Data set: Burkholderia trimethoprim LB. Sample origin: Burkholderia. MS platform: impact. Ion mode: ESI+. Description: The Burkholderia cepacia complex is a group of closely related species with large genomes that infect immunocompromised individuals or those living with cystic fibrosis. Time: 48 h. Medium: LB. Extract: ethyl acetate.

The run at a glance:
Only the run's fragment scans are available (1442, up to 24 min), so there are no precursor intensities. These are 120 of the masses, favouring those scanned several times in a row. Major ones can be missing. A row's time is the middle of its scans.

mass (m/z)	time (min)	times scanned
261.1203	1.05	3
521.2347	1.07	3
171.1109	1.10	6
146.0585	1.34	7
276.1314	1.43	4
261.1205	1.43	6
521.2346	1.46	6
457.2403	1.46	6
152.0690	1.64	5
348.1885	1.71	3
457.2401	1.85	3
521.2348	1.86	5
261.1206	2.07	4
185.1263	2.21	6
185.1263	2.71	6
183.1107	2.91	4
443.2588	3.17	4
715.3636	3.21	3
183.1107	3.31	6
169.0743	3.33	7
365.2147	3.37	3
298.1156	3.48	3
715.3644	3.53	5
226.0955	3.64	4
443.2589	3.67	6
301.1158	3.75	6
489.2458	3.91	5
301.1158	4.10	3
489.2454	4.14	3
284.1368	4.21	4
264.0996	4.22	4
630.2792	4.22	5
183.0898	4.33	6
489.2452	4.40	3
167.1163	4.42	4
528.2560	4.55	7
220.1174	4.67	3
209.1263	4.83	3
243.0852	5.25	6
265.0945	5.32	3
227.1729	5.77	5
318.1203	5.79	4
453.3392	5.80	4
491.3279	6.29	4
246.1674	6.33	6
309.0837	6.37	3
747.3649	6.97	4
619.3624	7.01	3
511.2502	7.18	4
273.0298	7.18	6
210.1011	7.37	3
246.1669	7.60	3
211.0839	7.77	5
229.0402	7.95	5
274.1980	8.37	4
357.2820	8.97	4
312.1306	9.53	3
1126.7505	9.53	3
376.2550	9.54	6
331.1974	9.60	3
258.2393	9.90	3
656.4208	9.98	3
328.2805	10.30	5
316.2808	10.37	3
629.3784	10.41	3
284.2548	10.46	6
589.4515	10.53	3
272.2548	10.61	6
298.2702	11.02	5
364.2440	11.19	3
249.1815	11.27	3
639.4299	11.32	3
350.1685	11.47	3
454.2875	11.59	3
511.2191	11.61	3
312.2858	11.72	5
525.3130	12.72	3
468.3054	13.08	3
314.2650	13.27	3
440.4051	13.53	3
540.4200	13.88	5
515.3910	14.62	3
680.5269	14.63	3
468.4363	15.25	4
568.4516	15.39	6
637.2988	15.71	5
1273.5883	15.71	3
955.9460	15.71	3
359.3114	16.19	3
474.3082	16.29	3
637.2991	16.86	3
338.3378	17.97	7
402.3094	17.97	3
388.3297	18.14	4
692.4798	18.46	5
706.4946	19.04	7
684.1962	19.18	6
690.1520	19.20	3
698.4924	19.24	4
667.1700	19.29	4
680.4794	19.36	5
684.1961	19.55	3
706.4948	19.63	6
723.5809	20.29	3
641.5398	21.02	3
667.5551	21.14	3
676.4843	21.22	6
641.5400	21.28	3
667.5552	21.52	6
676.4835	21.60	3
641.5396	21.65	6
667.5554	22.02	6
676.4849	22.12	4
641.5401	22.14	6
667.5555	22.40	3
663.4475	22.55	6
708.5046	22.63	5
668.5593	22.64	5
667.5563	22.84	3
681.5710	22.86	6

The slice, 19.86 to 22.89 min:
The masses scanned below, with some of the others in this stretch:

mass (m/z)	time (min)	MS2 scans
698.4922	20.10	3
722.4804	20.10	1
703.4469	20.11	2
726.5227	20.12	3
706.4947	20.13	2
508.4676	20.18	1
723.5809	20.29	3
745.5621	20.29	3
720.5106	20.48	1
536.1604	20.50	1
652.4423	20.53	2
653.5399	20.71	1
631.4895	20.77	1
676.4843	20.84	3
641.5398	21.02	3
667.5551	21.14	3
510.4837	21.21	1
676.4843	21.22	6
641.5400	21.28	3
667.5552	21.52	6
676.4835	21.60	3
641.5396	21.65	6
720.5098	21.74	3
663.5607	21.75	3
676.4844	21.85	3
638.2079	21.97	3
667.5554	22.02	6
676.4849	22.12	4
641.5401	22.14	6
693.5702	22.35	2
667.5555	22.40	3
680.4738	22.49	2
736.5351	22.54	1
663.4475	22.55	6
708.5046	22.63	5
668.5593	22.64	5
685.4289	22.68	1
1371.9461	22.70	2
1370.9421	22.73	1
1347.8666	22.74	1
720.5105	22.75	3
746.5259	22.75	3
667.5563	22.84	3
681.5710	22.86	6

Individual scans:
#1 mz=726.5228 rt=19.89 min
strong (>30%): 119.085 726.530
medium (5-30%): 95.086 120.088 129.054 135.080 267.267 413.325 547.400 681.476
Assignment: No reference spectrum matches. No confident formula. Small ions: 119.085 C9H11+, 95.086 C7H11+.

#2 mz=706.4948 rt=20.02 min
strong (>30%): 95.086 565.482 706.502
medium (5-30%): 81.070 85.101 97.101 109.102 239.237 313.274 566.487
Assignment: Tentatively CCCCCCCCCCCCCCCC(=O)NCCOP(=O)(O)OCC(COC(=O)CCCCC)OC(=O)CCCCCCCCC or a related isomer (C37H72NO9P, [M+H]+). Likely class: Glycerophospholipids.
Annotated peaks: 706.502 C37H73NO9P+ precursor; 565.482 C35H65O5+ loss of C2H8NO4P; 313.274 C19H37O3+; 239.237 C16H31O+; 109.102 C8H13+; 97.101 C7H13+; 95.086 C7H11+; 85.101 C6H13+; 81.070 C6H9+

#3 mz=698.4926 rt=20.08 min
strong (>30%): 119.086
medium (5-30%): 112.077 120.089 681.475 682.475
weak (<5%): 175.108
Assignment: Ion C42H68NO7+, likely [M+NH4]+ of C42H64O7; structure open.
Annotated peaks: 681.475 C42H65O7+ loss of NH3; 119.086 C9H11+
Ranked candidates for C42H64O7 [M+NH4]+: 0.33 CCCCCCCCCCCCCCCCCC(=O)OCC(O)C1OC(c2ccc(C)c(C)c2)OC2COC(c3ccc(C)c(C)c3)OC21; 0.67 none of these

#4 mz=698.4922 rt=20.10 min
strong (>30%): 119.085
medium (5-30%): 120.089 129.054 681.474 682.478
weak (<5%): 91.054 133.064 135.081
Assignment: Ion C42H68NO7+, likely [M+NH4]+ of C42H64O7; structure open.
Annotated peaks: 681.474 C42H65O7+ loss of NH3; 135.081 C9H11O+; 129.054 C6H9O3+; 119.085 C9H11+
Ranked candidates for C42H64O7 [M+NH4]+: 0.33 CCCCCCCCCCCCCCCCCC(=O)OCC(O)C1OC(c2ccc(C)c(C)c2)OC2COC(c3ccc(C)c(C)c3)OC21; 0.67 none of these

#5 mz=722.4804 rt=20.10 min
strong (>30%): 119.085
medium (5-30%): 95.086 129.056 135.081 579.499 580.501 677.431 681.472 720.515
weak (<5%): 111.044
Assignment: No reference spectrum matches. No confident formula. Small ions: 119.085 C9H11+, 95.086 C7H11+.

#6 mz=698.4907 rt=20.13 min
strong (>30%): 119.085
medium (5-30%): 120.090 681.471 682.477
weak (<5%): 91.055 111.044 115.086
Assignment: Ion C42H68NO7+, likely [M+NH4]+ of C42H64O7; structure open.
Annotated peaks: 681.471 C42H65O7+ loss of NH3; 119.085 C9H11+; 111.044 C6H7O2+
Ranked candidates for C42H64O7 [M+NH4]+: 0.33 CCCCCCCCCCCCCCCCCC(=O)OCC(O)C1OC(c2ccc(C)c(C)c2)OC2COC(c3ccc(C)c(C)c3)OC21; 0.67 none of these

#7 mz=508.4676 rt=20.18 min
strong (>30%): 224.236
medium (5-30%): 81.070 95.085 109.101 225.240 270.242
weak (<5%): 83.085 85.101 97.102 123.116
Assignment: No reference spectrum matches. Formula candidates: C32H62NO3+, score 0.30. Small ions: 109.101 C8H13+, 81.070 C6H9+.

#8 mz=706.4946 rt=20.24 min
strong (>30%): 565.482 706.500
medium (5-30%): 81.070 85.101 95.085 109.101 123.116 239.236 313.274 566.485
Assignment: Tentatively CCCCCCCCCCCCCCCC(=O)NCCOP(=O)(O)OCC(COC(=O)CCCCC)OC(=O)CCCCCCCCC or a related isomer (C37H72NO9P, [M+H]+). Likely class: Glycerophospholipids.
Annotated peaks: 706.500 C37H73NO9P+ precursor; 565.482 C35H65O5+ loss of C2H8NO4P; 313.274 C19H37O3+; 239.236 C16H31O+; 123.116 C9H15+; 109.101 C8H13+; 95.085 C7H11+; 85.101 C6H13+; 81.070 C6H9+

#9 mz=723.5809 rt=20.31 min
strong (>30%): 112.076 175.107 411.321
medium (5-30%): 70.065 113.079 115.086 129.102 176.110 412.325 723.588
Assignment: Ion formula probably C42H79N2O7+.
Annotated peaks: 723.588 C42H79N2O7+ precursor; 411.321 C23H43N2O4+; 175.107 C7H15N2O3+; 129.102 C6H13N2O+; 115.086 C5H11N2O+; 112.076 C6H10NO+; 70.065 C4H8N+

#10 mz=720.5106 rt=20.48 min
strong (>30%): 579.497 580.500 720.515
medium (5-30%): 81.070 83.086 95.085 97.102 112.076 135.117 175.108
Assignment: Tentatively the lipid PE 33:1;O (C38H74NO9P, [M+H]+).
Annotated peaks: 720.515 C38H75NO9P+ precursor; 579.497 C36H67O5+ loss of C2H8NO4P; 135.117 C10H15+; 112.076 C6H10NO+; 97.102 C7H13+; 95.085 C7H11+; 83.086 C6H11+; 81.070 C6H9+

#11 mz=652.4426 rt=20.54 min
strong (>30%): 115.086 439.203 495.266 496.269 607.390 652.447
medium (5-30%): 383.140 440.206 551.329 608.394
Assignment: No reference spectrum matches. No confident formula. Small ions: 115.086 C5H11N2O+.

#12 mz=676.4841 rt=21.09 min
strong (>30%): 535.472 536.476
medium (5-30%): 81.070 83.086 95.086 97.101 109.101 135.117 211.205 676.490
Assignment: Lipid PE 31:1 (C36H70NO8P, [M+H]+); chains and positions are not fixed.
Annotated peaks: 676.490 C36H71NO8P+ precursor; 535.472 C34H63O4+ loss of C2H8NO4P; 211.205 C14H27O+; 135.117 C10H15+; 109.101 C8H13+; 97.101 C7H13+; 95.086 C7H11+; 83.086 C6H11+; 81.070 C6H9+

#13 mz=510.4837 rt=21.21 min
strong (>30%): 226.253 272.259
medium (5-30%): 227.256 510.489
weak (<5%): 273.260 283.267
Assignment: [M+H]+ of C32H63NO3; probably 2-(hexadecanoylamino)hexadecanoic acid, CCCCCCCCCCCCCCCC(=O)NC(CCCCCCCCCCCCCC)C(=O)O or a near isomer. Likely class: Carboxylic acids and derivatives.
Annotated peaks: 510.489 C32H64NO3+ precursor; 272.259 C16H34NO2+; 226.253 C15H32N+

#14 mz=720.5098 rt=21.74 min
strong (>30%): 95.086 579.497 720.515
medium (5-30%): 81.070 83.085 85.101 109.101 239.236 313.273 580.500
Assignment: Ion formula probably C38H75NO9P+.
Annotated peaks: 720.515 C38H75NO9P+ precursor; 579.497 C36H67O5+ loss of C2H8NO4P; 313.273 C19H37O3+; 239.236 C16H31O+; 109.101 C8H13+; 95.086 C7H11+; 85.101 C6H13+; 83.085 C6H11+; 81.070 C6H9+

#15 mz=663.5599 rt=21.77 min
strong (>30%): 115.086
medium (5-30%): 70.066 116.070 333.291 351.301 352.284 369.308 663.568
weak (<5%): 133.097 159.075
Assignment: Ion C40H75N2O5+, likely [M+H]+ of C40H74N2O5; structure open. This scan alone may not settle the call.
Annotated peaks: 663.568 C40H75N2O5+ precursor; 369.308 C21H41N2O3+; 352.284 C21H38NO3+; 351.301 C21H39N2O2+; 333.291 C21H37N2O+; 159.075 C6H11N2O3+; 133.097 C5H13N2O2+; 116.070 C5H10NO2+; 115.086 C5H11N2O+; 70.066 C4H8N+
Ranked candidates for C40H74N2O5 [M+H]+: 0.07 CCCCCCCC=CCCCCCCCC(=O)OC(C=CCCCCCCCC)CCCCCCC(=O)NC(CCCN)C(=O)O; 0.03 CCCCCC=CCC=CCCCCCCCC(=O)OC(CCCCCCCC)CCCCCCCC(=O)NC(CCCN)C(=O)O; 0.90 none of these

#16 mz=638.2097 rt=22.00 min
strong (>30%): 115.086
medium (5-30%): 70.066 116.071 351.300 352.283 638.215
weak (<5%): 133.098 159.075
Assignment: Reads as siloxane background ion. This scan alone may not settle the call.

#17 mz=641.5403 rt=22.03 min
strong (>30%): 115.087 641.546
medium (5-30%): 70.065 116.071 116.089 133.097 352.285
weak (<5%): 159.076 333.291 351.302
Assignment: Ion C37H73N2O6+, likely [M+H]+ of C37H72N2O6; structure open. Likely class: Carboxylic acids and derivatives.
Annotated peaks: 641.546 C37H73N2O6+ precursor; 352.285 C21H38NO3+; 159.076 C6H11N2O3+; 133.097 C5H13N2O2+; 116.071 C5H10NO2+; 115.087 C5H11N2O+; 70.065 C4H8N+

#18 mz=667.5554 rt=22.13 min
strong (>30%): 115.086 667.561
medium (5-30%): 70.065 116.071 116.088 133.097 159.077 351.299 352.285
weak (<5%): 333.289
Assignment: Ion C39H75N2O6+, likely [M+H]+ of C39H74N2O6; structure open. Likely class: Carboxylic acids and derivatives.
Annotated peaks: 667.561 C39H75N2O6+ precursor; 352.285 C21H38NO3+; 351.299 C21H39N2O2+; 333.289 C21H37N2O+; 159.077 C6H11N2O3+; 133.097 C5H13N2O2+; 116.071 C5H10NO2+; 115.086 C5H11N2O+; 70.065 C4H8N+
Ranked candidates for C39H74N2O6 [M+H]+: 0.11 CCCCCCC=CCCCCCCCC(O)CC(=O)OC(CCCCCCCCCCCCC)CC(=O)NC(CCCN)C(=O)O (in silico); 0.89 none of these

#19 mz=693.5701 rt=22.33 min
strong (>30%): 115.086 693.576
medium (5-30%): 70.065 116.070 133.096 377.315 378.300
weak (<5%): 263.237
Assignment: Ion C41H77N2O6+, likely [M+H]+ of C41H76N2O6; structure open.
Annotated peaks: 693.576 C41H77N2O6+ precursor; 378.300 C23H40NO3+; 377.315 C23H41N2O2+; 263.237 C18H31O+; 133.096 C5H13N2O2+; 116.070 C5H10NO2+; 115.086 C5H11N2O+; 70.065 C4H8N+

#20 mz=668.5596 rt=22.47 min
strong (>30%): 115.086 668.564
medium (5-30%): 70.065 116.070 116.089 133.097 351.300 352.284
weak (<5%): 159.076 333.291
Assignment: Ion C39H75N2O6+, likely [M+H]+ of C39H74N2O6; structure open. Likely class: Carboxylic acids and derivatives. What was isolated is the M+1 isotope of that ion.

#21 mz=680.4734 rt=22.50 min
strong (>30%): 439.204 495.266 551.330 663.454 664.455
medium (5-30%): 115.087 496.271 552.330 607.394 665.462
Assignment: Likely Tris(2,4-di-tert-butylphenyl)phosphate, CC(C)(C)c1ccc(OP(=O)(Oc2ccc(C(C)(C)C)cc2C(C)(C)C)Oc2ccc(C(C)(C)C)cc2C(C)(C)C)c(C(C)(C)C)c1 (C42H63O4P, [M+NH4]+). Likely class: Organic phosphoric acids and derivatives.
Annotated peaks: 663.454 C42H64O4P+ loss of NH3; 607.394 C38H56O4P+ loss of C4H11N; 551.330 C34H48O4P+ loss of C8H19N; 495.266 C30H40O4P+ loss of C12H27N; 439.204 C26H32O4P+
Ranked candidates for C42H63O4P [M+NH4]+: 0.83 Tris(2,4-di-tert-butylphenyl)phosphate, CC(C)(C)c1ccc(OP(=O)(Oc2ccc(C(C)(C)C)cc2C(C)(C)C)Oc2ccc(C(C)(C)C)cc2C(C)(C)C)c(C(C)(C)C)c1; 0.17 none of these

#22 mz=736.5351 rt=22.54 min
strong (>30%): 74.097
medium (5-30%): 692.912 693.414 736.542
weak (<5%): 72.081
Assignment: Ion formula probably C51H71NNaO+.
Annotated peaks: 736.542 C51H71NNaO+ precursor; 74.097 C4H12N+; 72.081 C4H10N+

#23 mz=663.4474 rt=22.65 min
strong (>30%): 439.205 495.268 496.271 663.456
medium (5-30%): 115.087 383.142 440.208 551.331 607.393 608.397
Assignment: Comes out with scan 21, and the two masses fit one molecule, C42H63O4P, as [M+NH4]+ there and [M+H]+ here. Tris(2,4-di-tert-butylphenyl)phosphate, C42H63O4P, [M+H]+, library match (level 2). SMILES CC(C)(C)c1ccc(OP(=O)(Oc2ccc(C(C)(C)C)cc2C(C)(C)C)Oc2ccc(C(C)(C)C)cc2C(C)(C)C)c(C(C)(C)C)c1. Compound class: Organic acids and derivatives > Organic phosphoric acids and derivatives.
Annotated peaks: 663.456 C42H64O4P+ precursor; 607.393 C38H56O4P+ loss of C4H8; 551.331 C34H48O4P+ loss of C8H16; 495.268 C30H40O4P+ loss of C12H24; 439.205 C26H32O4P+; 383.142 C22H24O4P+

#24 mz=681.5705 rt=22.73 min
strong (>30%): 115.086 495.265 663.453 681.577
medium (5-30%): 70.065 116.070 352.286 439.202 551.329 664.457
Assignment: Tentatively CCCCCCCCCCCCCC(CC(=O)NC(CCCN)C(=O)O)OC(=O)CC(O)CCCCCCCC1CC1CCCCCC or a related isomer (C40H76N2O6, [M+H]+). Likely class: Carboxylic acids and derivatives. This scan alone may not settle the call.
Annotated peaks: 681.577 C40H77N2O6+ precursor; 352.286 C21H38NO3+; 116.070 C5H10NO2+; 115.086 C5H11N2O+; 70.065 C4H8N+
Ranked candidates for C40H76N2O6 [M+H]+: 0.36 CCCCCCCCCCCCCC(CC(=O)NC(CCCN)C(=O)O)OC(=O)CC(O)CCCCCCCC1CC1CCCCCC; 0.20 CCCCCCCCCCCCCC(CC(=O)NC(CCCN)C(=O)O)OC(=O)C(O)CCCCCCCCC1CC1CCCCCC; 0.44 none of these

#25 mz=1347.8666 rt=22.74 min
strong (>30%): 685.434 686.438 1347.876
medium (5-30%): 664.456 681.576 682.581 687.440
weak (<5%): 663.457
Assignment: Ion formula probably C84H126NaO8P2+. Another ion of the same compound would help confirm this. Some main peaks are unassigned, so the spectrum may be mixed.

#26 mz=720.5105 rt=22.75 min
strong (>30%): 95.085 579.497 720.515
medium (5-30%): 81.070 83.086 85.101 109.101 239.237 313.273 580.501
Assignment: Ion formula probably C38H75NO9P+.
Annotated peaks: 720.515 C38H75NO9P+ precursor; 579.497 C36H67O5+ loss of C2H8NO4P; 313.273 C19H37O3+; 239.237 C16H31O+; 109.101 C8H13+; 95.085 C7H11+; 85.101 C6H13+; 83.086 C6H11+; 81.070 C6H9+

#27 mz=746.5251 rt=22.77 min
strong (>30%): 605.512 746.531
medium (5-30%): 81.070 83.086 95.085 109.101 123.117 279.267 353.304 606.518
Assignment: Ion formula probably C40H77NO9P+. This scan alone may not settle the call.
Annotated peaks: 746.531 C40H77NO9P+ precursor; 605.512 C38H69O5+ loss of C2H8NO4P; 353.304 C22H41O3+; 279.267 C19H35O+; 123.117 C9H15+; 109.101 C8H13+; 95.085 C7H11+; 83.086 C6H11+; 81.070 C6H9+

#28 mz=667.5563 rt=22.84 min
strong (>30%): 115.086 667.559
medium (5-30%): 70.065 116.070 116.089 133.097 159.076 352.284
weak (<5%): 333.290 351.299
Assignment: Ion C39H75N2O6+, likely [M+H]+ of C39H74N2O6; structure open. Likely class: Carboxylic acids and derivatives.
Annotated peaks: 667.559 C39H75N2O6+ precursor; 352.284 C21H38NO3+; 351.299 C21H39N2O2+; 159.076 C6H11N2O3+; 133.097 C5H13N2O2+; 116.070 C5H10NO2+; 115.086 C5H11N2O+; 70.065 C4H8N+
Ranked candidates for C39H74N2O6 [M+H]+: 0.11 CCCCCCC=CCCCCCCCC(O)CC(=O)OC(CCCCCCCCCCCCC)CC(=O)NC(CCCN)C(=O)O (in silico); 0.89 none of these

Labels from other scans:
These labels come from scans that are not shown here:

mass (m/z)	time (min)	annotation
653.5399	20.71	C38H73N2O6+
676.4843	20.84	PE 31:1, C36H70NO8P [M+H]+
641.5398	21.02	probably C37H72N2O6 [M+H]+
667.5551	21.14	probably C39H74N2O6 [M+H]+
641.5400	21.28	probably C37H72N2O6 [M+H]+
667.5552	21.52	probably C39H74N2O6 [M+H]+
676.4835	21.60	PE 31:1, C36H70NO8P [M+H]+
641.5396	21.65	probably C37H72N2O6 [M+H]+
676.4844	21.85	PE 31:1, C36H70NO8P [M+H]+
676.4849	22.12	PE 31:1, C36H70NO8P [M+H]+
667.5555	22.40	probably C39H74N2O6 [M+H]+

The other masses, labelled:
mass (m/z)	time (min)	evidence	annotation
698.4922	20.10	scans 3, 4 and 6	probably C42H64O7 [M+NH4]+
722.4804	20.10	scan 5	not assigned
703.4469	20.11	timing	probably [M+Na]+ of the molecule that gives 698.4922 (C42H64O7)
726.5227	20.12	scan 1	not assigned
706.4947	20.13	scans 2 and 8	tentatively CCCCCCCCCCCCCCCC(=O)NCCOP(=O)(O)OCC(COC(=O)CCCCC)OC(=O)CCCCCCCCC or an isomer, C37H72NO9P [M+H]+
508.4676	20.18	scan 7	not assigned
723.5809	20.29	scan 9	tentatively C42H79N2O7+
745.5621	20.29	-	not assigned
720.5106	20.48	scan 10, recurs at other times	tentatively PE 33:1;O, C38H74NO9P [M+H]+ (perhaps background, or a peak's tail)
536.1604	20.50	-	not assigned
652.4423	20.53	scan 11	not assigned
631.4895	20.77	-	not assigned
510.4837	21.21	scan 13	likely 2-(hexadecanoylamino)hexadecanoic acid or an isomer, C32H63NO3 [M+H]+
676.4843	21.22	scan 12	PE 31:1, C36H70NO8P [M+H]+
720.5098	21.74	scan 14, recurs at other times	tentatively C38H75NO9P+ (perhaps background, or a peak's tail)
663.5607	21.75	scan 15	probably C40H74N2O5 [M+H]+
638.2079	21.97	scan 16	probably a siloxane background ion
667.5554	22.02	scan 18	probably C39H74N2O6 [M+H]+
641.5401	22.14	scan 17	probably C37H72N2O6 [M+H]+
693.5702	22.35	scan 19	probably C41H76N2O6 [M+H]+
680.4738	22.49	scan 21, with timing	probably [M+NH4]+ of the molecule that gives 663.4475 (putatively Tris(2,4-di-tert-butylphenyl)phosphate), usually a lab contaminant
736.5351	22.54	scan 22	tentatively C51H71NNaO+
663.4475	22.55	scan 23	putatively Tris(2,4-di-tert-butylphenyl)phosphate, C42H63O4P [M+H]+, usually a lab contaminant
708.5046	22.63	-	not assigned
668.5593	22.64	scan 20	perhaps an isotope peak of C39H75N2O6+
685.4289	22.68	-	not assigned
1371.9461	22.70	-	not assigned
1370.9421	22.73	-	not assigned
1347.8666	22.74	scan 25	tentatively C84H126NaO8P2+ (the spectrum may be mixed)
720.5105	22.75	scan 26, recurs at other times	tentatively C38H75NO9P+ (perhaps background, or a peak's tail)
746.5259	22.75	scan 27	tentatively C40H77NO9P+
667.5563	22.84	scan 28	probably C39H74N2O6 [M+H]+
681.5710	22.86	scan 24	tentatively CCCCCCCCCCCCCC(CC(=O)NC(CCCN)C(=O)O)OC(=O)CC(O)CCCCCCCC1CC1CCCCCC or an isomer, C40H76N2O6 [M+H]+

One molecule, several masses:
- At 20.10 min, 2 masses probably come from one molecule, C42H64O7: 698.4922 [M+NH4]+ and 703.4469 [M+Na]+.
- At 22.55 min, 2 masses probably come from one molecule, putatively Tris(2,4-di-tert-butylphenyl)phosphate (C42H63O4P), usually a lab contaminant: 663.4475 [M+H]+ and 680.4738 [M+NH4]+.